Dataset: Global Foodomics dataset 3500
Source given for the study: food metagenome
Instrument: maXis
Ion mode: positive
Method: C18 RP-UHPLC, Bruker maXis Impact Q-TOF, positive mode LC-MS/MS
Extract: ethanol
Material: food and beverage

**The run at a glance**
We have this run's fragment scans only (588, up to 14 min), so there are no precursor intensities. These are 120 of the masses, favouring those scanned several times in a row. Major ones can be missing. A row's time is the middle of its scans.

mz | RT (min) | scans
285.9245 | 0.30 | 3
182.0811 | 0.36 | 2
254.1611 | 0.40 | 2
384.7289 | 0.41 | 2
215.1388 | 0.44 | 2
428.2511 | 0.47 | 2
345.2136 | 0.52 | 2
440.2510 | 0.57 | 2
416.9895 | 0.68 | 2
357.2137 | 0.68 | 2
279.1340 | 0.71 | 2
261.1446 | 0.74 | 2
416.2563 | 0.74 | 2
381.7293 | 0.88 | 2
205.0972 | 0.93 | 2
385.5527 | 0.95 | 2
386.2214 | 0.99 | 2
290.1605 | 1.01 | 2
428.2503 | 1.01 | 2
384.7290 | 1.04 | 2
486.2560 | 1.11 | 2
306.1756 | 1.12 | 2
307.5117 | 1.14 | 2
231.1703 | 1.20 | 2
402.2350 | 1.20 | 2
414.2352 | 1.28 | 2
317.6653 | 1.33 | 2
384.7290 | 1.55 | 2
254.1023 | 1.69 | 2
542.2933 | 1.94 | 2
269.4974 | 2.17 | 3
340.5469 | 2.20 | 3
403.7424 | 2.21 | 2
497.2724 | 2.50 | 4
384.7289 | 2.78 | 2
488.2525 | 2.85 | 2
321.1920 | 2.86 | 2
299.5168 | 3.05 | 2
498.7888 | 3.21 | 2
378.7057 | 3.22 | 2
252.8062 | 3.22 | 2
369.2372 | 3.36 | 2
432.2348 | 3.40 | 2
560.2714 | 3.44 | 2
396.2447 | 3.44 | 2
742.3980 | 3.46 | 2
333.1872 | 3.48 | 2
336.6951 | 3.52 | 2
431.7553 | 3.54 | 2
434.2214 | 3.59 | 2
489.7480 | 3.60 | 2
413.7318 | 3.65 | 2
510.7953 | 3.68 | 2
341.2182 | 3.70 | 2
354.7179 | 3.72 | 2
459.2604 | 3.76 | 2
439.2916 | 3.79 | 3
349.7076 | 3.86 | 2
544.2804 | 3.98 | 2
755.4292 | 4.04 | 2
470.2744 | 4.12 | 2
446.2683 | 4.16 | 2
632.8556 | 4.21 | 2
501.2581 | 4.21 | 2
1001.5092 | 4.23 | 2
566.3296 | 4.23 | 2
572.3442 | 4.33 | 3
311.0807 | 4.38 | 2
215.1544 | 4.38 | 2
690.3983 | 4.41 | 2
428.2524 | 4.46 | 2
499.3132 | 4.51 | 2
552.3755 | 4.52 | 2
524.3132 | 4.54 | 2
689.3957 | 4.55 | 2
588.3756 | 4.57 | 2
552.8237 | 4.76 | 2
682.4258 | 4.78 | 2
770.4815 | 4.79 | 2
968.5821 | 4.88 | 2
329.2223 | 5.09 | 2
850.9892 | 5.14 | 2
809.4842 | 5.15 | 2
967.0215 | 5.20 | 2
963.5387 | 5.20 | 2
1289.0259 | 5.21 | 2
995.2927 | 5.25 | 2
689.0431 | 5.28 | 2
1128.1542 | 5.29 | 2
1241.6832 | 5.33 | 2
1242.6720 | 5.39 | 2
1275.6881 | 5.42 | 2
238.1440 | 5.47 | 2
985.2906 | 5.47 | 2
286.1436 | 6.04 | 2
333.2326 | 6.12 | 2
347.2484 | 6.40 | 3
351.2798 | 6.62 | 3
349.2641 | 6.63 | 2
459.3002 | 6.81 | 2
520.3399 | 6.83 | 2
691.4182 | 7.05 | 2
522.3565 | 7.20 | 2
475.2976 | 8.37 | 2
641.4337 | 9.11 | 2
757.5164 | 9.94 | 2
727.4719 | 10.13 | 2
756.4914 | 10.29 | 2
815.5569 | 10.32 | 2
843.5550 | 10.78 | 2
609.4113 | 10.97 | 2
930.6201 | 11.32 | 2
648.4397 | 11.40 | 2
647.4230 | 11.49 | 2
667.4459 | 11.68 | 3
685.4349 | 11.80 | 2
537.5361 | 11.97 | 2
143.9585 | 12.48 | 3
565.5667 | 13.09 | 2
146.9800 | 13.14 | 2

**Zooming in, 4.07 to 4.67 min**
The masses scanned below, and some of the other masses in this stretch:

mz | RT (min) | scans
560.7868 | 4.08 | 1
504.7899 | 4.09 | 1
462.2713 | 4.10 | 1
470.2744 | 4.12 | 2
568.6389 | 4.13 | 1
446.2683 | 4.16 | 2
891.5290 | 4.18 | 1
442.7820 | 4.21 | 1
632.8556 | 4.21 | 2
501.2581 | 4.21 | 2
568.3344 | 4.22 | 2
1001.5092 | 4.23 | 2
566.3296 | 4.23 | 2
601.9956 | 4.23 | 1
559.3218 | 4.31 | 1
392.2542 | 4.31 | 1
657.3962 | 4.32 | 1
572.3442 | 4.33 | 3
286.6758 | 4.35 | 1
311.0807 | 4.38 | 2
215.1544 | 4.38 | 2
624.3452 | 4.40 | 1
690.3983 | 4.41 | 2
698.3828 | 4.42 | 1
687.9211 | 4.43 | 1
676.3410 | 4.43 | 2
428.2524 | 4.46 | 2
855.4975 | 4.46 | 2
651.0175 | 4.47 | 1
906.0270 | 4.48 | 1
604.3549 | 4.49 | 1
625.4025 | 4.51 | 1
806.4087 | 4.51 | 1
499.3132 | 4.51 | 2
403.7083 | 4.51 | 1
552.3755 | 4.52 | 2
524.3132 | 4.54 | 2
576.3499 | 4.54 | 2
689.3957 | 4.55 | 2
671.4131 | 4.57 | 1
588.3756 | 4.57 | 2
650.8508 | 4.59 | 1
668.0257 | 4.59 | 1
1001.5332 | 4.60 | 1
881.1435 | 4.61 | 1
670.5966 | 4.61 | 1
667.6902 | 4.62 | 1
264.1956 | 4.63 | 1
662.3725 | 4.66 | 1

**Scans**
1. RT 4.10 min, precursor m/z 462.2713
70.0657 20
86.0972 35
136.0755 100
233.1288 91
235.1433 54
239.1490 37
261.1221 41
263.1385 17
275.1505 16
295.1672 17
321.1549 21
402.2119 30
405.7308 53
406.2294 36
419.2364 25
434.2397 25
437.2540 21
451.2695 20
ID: Losses from the precursor: C2H4 to 434.2397. Small ions: 136.0755 C8H10NO+. No formula scored well. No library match.

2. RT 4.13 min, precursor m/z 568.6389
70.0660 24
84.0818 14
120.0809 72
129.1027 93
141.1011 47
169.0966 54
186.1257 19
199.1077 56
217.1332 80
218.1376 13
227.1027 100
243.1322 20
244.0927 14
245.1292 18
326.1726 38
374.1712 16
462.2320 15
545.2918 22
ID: Small ions: 129.1027 C6H13N2O+, 120.0809 C8H10N+. No formula scored well. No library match.

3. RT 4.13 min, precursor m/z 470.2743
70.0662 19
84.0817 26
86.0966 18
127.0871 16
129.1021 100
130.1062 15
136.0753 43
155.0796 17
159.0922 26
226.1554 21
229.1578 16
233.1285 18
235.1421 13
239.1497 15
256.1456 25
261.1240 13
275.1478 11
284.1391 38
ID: Small ions: 159.0922 C10H11N2+, 129.1021 C6H13N2O+, 127.0871 C6H11N2O+, 86.0966 C5H12N+. No formula scored well. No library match.

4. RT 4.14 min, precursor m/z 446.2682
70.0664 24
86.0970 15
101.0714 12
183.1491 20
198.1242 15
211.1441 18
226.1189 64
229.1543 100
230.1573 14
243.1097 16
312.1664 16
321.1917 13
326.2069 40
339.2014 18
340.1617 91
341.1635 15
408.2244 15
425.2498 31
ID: Small ions: 101.0714 C4H9N2O+. No formula scored well. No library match.

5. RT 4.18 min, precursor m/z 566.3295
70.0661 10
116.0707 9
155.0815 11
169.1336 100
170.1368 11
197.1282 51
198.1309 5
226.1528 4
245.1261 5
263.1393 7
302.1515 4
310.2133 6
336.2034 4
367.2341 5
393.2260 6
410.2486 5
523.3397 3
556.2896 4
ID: Ion formula probably C26H44N7O7+. The call may need more than this one scan. Confidence 0.64.
Peak assignments: m/z 70.0661 C4H8N+; m/z 116.0707 C5H10NO2+; m/z 155.0815 C7H11N2O2+; m/z 169.1336 C9H17N2O+; m/z 197.1282 C10H17N2O2+; m/z 263.1393 C14H19N2O3+; m/z 310.2133 C16H28N3O3+; m/z 336.2034 C16H26N5O3+; m/z 367.2341 C18H31N4O4+

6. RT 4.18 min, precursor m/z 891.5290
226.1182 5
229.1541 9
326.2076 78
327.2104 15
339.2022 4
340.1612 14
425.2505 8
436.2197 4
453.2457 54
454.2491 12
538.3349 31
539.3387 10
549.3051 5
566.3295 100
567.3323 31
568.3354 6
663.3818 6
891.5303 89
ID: Tentatively CCC(C)C(NC(=O)C(CC(N)=O)NC(=O)C(CCC(N)=O)NC(=O)C1CCCN1C(=O)C(N)CC(C)C)C(=O)N1CCCC1C(=O)N1CCCC1C(=O)NC(CC(C)C)C(=O)O or a related isomer (C42H70N10O11, [M+H]+). Confidence 0.51.
Peak assignments: m/z 226.1182 C10H16N3O3+; m/z 229.1541 C11H21N2O3+; m/z 326.2076 C16H28N3O4+; m/z 549.3051 C30H45O9+; m/z 663.3818 C31H51N8O8+; m/z 891.5303 C42H71N10O11+ precursor
Ranked candidates for C42H70N10O11 [M+H]+: 0.13 CCC(C)C(NC(=O)C(CC(N)=O)NC(=O)C(CCC(N)=O)NC(=O)C1CCCN1C(=O)C(N)CC(C)C)C(=O)N1CCCC1C(=O)N1CCCC1C(=O)NC(CC(C)C)C(=O)O; 0.87 something else

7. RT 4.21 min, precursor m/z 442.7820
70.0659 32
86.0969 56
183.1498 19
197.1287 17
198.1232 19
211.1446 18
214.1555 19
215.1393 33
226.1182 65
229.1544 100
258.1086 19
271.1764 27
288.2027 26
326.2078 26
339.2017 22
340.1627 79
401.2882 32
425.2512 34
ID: Small ions: 86.0969 C5H12N+. No formula scored well. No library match.

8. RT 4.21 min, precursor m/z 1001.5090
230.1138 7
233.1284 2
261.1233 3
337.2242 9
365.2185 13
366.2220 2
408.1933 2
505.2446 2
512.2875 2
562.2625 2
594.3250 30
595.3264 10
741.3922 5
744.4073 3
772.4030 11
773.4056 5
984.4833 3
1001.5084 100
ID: Tentatively CCC(C)C(NC(=O)C1CCCN1C(=O)CNC(=O)C1CCCN1C(=O)C(Cc1ccccc1)NC(=O)C1CCCN1C(=O)C(N)Cc1ccc(O)cc1)C(=O)N1CCCC1C(=O)NC(CC(N)=O)C(=O)O or a related isomer (C50H68N10O12, [M+H]+). Confidence 0.51. Likely class: Carboxylic acids and derivatives.
Peak assignments: m/z 230.1138 C9H16N3O4+; m/z 233.1284 C13H17N2O2+; m/z 261.1233 C14H17N2O3+; m/z 337.2242 C17H29N4O3+; m/z 365.2185 C18H29N4O4+; m/z 984.4833 C50H66N9O12+; m/z 1001.5084 C50H69N10O12+ precursor
Ranked candidates for C50H68N10O12 [M+H]+: 0.38 CCC(C)C(NC(=O)C1CCCN1C(=O)CNC(=O)C1CCCN1C(=O)C(Cc1ccccc1)NC(=O)C1CCCN1C(=O)C(N)Cc1ccc(O)cc1)C(=O)N1CCCC1C(=O)NC(CC(N)=O)C(=O)O; 0.62 something else

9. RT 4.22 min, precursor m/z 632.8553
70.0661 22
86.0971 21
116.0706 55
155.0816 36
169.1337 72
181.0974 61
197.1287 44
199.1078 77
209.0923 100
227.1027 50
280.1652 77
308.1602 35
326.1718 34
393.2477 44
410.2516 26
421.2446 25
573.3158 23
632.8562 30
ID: Small ions: 169.1337 C9H17N2O+, 155.0816 C7H11N2O2+, 116.0706 C5H10NO2+. No formula scored well. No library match.

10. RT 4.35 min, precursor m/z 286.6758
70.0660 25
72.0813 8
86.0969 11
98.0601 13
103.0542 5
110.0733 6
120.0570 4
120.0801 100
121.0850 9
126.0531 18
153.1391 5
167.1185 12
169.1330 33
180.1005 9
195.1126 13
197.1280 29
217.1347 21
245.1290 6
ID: Small ions: 86.0969 C5H12N+. No formula scored well. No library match.

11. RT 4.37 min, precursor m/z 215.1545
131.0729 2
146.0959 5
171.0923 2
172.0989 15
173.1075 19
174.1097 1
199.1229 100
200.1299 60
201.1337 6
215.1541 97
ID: Likely formula C14H18N2 ([M+H]+, ion C14H19N2+). Confidence 0.90.
Peak assignments: m/z 146.0959 C10H12N+; m/z 172.0989 C11H12N2+•; m/z 173.1075 C11H13N2+; m/z 199.1229 C13H15N2+; m/z 215.1541 C14H19N2+ precursor

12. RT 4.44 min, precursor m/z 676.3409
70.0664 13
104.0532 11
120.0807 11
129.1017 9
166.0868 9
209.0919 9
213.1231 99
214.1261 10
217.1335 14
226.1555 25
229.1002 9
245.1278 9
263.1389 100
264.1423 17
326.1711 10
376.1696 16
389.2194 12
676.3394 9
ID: Small ions: 166.0868 C9H12NO2+, 120.0807 C8H10N+. No formula scored well. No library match.

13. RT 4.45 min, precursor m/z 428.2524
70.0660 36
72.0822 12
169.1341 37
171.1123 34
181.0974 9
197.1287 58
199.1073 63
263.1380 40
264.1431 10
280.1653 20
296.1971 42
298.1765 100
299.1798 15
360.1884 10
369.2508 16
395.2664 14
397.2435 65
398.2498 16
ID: Small ions: 169.1341 C9H17N2O+. No formula scored well. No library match.

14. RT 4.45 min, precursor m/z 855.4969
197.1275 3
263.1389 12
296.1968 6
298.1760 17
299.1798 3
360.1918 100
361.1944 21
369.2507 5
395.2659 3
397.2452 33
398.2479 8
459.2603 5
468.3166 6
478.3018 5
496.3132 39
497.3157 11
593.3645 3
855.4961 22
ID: Tentatively CC(C)C(NC(=O)C(NC(=O)C1CCCN1C(=O)C(N)C(C)O)C(C)C)C(=O)NC(C(=O)N1CCCC1C(=O)N1CCCC1C(=O)NC(Cc1ccccc1)C(=O)O)C(C)C or a related isomer (C43H66N8O10, [M+H]+). Confidence 0.60. Likely class: Polypeptides.
Peak assignments: m/z 263.1389 C14H19N2O3+; m/z 296.1968 C15H26N3O3+; m/z 298.1760 C14H24N3O4+; m/z 360.1918 C19H26N3O4+; m/z 468.3166 C22H46NO9+; m/z 855.4961 C43H67N8O10+ precursor

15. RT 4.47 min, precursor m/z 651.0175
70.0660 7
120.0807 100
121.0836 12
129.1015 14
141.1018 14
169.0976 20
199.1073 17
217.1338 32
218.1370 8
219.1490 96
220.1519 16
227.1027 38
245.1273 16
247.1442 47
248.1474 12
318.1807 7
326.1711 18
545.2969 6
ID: Small ions: 169.0976 C8H13N2O2+, 120.0807 C8H10N+. No formula scored well. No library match.

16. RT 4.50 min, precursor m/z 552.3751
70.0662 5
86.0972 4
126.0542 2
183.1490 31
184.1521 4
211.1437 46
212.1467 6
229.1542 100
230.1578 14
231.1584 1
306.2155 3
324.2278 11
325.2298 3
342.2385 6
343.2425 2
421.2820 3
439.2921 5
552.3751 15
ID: Likely formula C28H49N5O6 ([M+H]+, ion C28H50N5O6+). Confidence 0.98. Likely class: Carboxylic acids and derivatives.
Peak assignments: m/z 70.0662 C4H8N+; m/z 86.0972 C5H12N+; m/z 183.1490 C10H19N2O+; m/z 211.1437 C11H19N2O2+; m/z 229.1542 C11H21N2O3+; m/z 324.2278 C17H30N3O3+; m/z 342.2385 C17H32N3O4+; m/z 439.2921 C22H39N4O5+; m/z 552.3751 C28H50N5O6+ precursor
Ranked candidates for C28H49N5O6 [M+H]+: 0.33 CC(C)CC(N)C(=O)N1CCCC1C(=O)NC(CC(C)C)C(=O)N1CCCC1C(=O)NC(CC(C)C)C(=O)O; 0.10 CCC(C)C(N)C(=O)N1CCCC1C(=O)NC(C(=O)N1CCCC1C(=O)NC(C(=O)O)C(C)CC)C(C)CC (in silico); 0.57 something else

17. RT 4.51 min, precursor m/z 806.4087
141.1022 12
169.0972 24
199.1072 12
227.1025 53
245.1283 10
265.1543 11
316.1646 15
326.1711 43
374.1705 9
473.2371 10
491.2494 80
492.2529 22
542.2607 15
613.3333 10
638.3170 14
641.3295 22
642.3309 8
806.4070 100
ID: [M+H]+ of C41H55N7O10; probably CC(N)C(=O)N1CCCC1C(=O)NC(Cc1ccccc1)C(=O)N1CCCC1C(=O)NC(CCC(=O)O)C(=O)NC(C(=O)NC(Cc1ccccc1)C(=O)O)C(C)C or a near isomer. Confidence 0.74. Likely class: Carboxylic acids and derivatives.
Peak assignments: m/z 141.1022 C7H13N2O+; m/z 169.0972 C8H13N2O2+; m/z 199.1072 C9H15N2O3+; m/z 227.1025 C10H15N2O4+; m/z 245.1283 C14H17N2O2+; m/z 265.1543 C14H21N2O3+; m/z 316.1646 C15H20N6O2+•; m/z 326.1711 C15H24N3O5+; m/z 374.1705 C19H24N3O5+; m/z 491.2494 C24H35N4O7+; m/z 542.2607 C27H36N5O7+; m/z 613.3333 C31H45N6O7+; m/z 638.3170 C33H44N5O8+; m/z 641.3295 C32H45N6O8+; m/z 806.4070 C41H56N7O10+ precursor

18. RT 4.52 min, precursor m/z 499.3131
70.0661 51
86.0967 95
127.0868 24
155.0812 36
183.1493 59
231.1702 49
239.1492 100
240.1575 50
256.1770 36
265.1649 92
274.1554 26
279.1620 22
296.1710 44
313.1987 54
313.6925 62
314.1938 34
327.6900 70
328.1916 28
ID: Small ions: 155.0812 C7H11N2O2+, 127.0868 C6H11N2O+, 86.0967 C5H12N+. No formula scored well. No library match.

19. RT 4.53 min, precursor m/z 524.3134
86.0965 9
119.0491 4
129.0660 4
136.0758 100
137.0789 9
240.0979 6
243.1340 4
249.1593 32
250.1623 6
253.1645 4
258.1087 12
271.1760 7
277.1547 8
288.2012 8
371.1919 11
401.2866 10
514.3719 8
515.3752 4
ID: Small ions: 136.0758 C8H10NO+, 86.0965 C5H12N+. No formula scored well. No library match.

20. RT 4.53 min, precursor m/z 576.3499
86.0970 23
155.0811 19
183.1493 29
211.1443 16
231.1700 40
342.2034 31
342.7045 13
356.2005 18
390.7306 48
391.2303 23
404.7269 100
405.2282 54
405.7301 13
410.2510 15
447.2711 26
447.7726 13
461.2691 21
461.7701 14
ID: Ion formula probably C28H46N7O6+. The call may need more than this one scan. Confidence 0.72.
Peak assignments: m/z 86.0970 C5H12N+; m/z 155.0811 C7H11N2O2+; m/z 183.1493 C10H19N2O+; m/z 211.1443 C11H19N2O2+; m/z 231.1700 C11H23N2O3+; m/z 391.2303 C15H31N6O6+; m/z 405.2282 C23H33O6+; m/z 410.2510 C18H32N7O4+; m/z 447.2711 C22H35N6O4+

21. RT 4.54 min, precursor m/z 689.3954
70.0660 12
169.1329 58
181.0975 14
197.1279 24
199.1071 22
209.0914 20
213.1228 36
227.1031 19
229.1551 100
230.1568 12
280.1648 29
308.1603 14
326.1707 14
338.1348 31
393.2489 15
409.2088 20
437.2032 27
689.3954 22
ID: No formula scored well. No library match.

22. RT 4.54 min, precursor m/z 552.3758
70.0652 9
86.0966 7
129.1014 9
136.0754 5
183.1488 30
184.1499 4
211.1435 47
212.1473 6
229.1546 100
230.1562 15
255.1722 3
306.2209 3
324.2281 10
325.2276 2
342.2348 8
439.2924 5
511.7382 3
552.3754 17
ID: Likely formula C28H49N5O6 ([M+H]+, ion C28H50N5O6+). Confidence 0.95.
Peak assignments: m/z 70.0652 C4H8N+; m/z 86.0966 C5H12N+; m/z 129.1014 C6H13N2O+; m/z 136.0754 C8H10NO+; m/z 183.1488 C10H19N2O+; m/z 211.1435 C11H19N2O2+; m/z 229.1546 C11H21N2O3+; m/z 324.2281 C17H30N3O3+; m/z 342.2348 C12H32N5O6+; m/z 439.2924 C22H39N4O5+; m/z 552.3754 C28H50N5O6+ precursor
Ranked candidates for C28H49N5O6 [M+H]+: 0.33 CC(C)CC(N)C(=O)N1CCCC1C(=O)NC(CC(C)C)C(=O)N1CCCC1C(=O)NC(CC(C)C)C(=O)O; 0.10 CCC(C)C(N)C(=O)N1CCCC1C(=O)NC(C(=O)N1CCCC1C(=O)NC(C(=O)O)C(C)CC)C(C)CC (in silico); 0.57 something else

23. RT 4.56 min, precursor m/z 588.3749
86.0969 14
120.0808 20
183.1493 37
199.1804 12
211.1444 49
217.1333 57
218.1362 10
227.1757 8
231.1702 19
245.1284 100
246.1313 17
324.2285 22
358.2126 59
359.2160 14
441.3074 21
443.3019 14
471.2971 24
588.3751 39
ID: Likely formula C31H49N5O6 ([M+H]+, ion C31H50N5O6+). Confidence 1.00.
Peak assignments: m/z 86.0969 C5H12N+; m/z 120.0808 C8H10N+; m/z 183.1493 C10H19N2O+; m/z 199.1804 C11H23N2O+; m/z 211.1444 C11H19N2O2+; m/z 217.1333 C13H17N2O+; m/z 227.1757 C12H23N2O2+; m/z 231.1702 C11H23N2O3+; m/z 245.1284 C14H17N2O2+; m/z 324.2285 C17H30N3O3+; m/z 358.2126 C20H28N3O3+; m/z 441.3074 C22H41N4O5+; m/z 443.3019 C25H39N4O3+; m/z 471.2971 C26H39N4O4+; m/z 588.3751 C31H50N5O6+ precursor
Ranked candidates for C31H49N5O6 [M+H]+: 0.15 CCC(C)C(NC(=O)C(NC(=O)C1CCCN1C(=O)C(N)Cc1ccccc1)C(C)CC)C(=O)NC(C(=O)O)C(C)C; 0.04 CCC(C)C(NC(=O)C1CCCN1C(=O)C(N)Cc1ccccc1)C(=O)NC(CC(C)C)C(=O)NC(C(=O)O)C(C)C; 0.81 something else

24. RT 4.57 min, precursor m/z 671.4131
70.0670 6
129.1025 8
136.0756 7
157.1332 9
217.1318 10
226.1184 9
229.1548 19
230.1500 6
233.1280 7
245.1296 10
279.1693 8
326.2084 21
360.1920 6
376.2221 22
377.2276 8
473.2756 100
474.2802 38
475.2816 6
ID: Tentatively CC(C)CC(NC(=O)C(Cc1ccccc1)NC(=O)C1CCCN1C(=O)C1CCCN1C(=O)C(NC(=O)C(N)C(C)C)C(C)C)C(=O)O or a related isomer (C35H54N6O7, [M+H]+). Confidence 0.50.
Peak assignments: m/z 129.1025 C6H13N2O+; m/z 136.0756 C8H10NO+; m/z 157.1332 C8H17N2O+; m/z 226.1184 C10H16N3O3+; m/z 229.1548 C11H21N2O3+; m/z 230.1500 C10H20N3O3+; m/z 233.1280 C13H17N2O2+; m/z 326.2084 C16H28N3O4+; m/z 360.1920 C19H26N3O4+; m/z 376.2221 C18H28N6O3+•; m/z 473.2756 C25H37N4O5+
Ranked candidates for C35H54N6O7 [M+H]+: 0.25 CC(C)CC(NC(=O)C(Cc1ccccc1)NC(=O)C1CCCN1C(=O)C1CCCN1C(=O)C(NC(=O)C(N)C(C)C)C(C)C)C(=O)O; 0.04 CCC(C)C(NC(=O)C(Cc1ccccc1)NC(=O)C1CCCN1C(=O)C1CCCN1C(=O)C(NC(=O)C(N)C(C)C)C(C)C)C(=O)O (in silico); 0.71 something else

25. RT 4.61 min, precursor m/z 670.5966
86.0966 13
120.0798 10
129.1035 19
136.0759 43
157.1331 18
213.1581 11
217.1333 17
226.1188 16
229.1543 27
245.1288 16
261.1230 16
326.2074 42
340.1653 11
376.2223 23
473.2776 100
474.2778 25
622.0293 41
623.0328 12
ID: Small ions: 157.1331 C8H17N2O+, 136.0759 C8H10NO+, 86.0966 C5H12N+. No formula scored well. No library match.

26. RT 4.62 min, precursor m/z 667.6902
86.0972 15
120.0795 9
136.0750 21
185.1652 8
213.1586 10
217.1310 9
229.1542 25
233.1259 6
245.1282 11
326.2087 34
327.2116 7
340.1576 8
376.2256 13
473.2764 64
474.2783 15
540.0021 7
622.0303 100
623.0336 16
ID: No formula scored well. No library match.

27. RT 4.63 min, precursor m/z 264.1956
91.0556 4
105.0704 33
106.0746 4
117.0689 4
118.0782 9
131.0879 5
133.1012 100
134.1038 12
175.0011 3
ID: The ion is C16H26NO2+. Confidence 1.00.
Peak assignments: m/z 105.0704 C8H9+; m/z 133.1012 C10H13+

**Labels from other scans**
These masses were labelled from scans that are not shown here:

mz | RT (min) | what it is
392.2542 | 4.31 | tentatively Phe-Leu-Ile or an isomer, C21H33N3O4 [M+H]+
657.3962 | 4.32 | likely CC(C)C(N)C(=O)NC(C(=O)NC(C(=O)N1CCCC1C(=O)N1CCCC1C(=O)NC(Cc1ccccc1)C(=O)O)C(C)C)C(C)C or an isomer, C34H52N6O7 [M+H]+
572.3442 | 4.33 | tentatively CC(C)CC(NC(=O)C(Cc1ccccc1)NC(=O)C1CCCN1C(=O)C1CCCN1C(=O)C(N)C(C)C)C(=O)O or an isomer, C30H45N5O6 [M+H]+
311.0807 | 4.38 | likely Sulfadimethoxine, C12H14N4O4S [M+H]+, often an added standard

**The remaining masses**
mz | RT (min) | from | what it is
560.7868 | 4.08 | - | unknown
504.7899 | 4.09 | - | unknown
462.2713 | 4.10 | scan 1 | unknown
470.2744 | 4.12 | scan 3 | unknown
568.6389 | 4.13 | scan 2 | unknown
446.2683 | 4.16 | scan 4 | unknown
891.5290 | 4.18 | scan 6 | tentatively CCC(C)C(NC(=O)C(CC(N)=O)NC(=O)C(CCC(N)=O)NC(=O)C1CCCN1C(=O)C(N)CC(C)C)C(=O)N1CCCC1C(=O)N1CCCC1C(=O)NC(CC(C)C)C(=O)O or an isomer, C42H70N10O11 [M+H]+
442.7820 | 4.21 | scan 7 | unknown
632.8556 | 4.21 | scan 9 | unknown
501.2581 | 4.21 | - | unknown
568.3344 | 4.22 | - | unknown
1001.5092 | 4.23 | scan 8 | tentatively CCC(C)C(NC(=O)C1CCCN1C(=O)CNC(=O)C1CCCN1C(=O)C(Cc1ccccc1)NC(=O)C1CCCN1C(=O)C(N)Cc1ccc(O)cc1)C(=O)N1CCCC1C(=O)NC(CC(N)=O)C(=O)O or an isomer, C50H68N10O12 [M+H]+
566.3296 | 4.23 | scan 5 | tentatively C26H44N7O7+
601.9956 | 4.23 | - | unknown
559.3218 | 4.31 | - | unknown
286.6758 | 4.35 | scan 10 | unknown
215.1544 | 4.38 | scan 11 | probably C14H18N2 [M+H]+
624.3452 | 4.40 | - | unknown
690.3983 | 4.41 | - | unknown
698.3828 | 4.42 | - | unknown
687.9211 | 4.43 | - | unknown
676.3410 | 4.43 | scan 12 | unknown
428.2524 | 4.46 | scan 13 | unknown
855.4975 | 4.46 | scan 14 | tentatively CC(C)C(NC(=O)C(NC(=O)C1CCCN1C(=O)C(N)C(C)O)C(C)C)C(=O)NC(C(=O)N1CCCC1C(=O)N1CCCC1C(=O)NC(Cc1ccccc1)C(=O)O)C(C)C or an isomer, C43H66N8O10 [M+H]+
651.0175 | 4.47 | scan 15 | unknown
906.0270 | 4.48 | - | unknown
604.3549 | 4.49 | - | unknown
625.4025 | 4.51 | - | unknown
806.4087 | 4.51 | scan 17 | likely CC(N)C(=O)N1CCCC1C(=O)NC(Cc1ccccc1)C(=O)N1CCCC1C(=O)NC(CCC(=O)O)C(=O)NC(C(=O)NC(Cc1ccccc1)C(=O)O)C(C)C or an isomer, C41H55N7O10 [M+H]+
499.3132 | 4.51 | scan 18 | unknown
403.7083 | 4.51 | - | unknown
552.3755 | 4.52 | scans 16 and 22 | probably C28H49N5O6 [M+H]+
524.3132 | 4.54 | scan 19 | unknown
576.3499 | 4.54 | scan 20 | tentatively C28H46N7O6+
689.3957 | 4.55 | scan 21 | unknown
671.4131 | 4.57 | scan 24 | tentatively CC(C)CC(NC(=O)C(Cc1ccccc1)NC(=O)C1CCCN1C(=O)C1CCCN1C(=O)C(NC(=O)C(N)C(C)C)C(C)C)C(=O)O or an isomer, C35H54N6O7 [M+H]+
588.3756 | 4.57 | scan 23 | probably C31H49N5O6 [M+H]+
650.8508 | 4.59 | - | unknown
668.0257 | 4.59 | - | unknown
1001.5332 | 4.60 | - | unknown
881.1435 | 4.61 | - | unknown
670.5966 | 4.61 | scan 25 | unknown
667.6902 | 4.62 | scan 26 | unknown
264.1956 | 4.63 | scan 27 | C16H26NO2+
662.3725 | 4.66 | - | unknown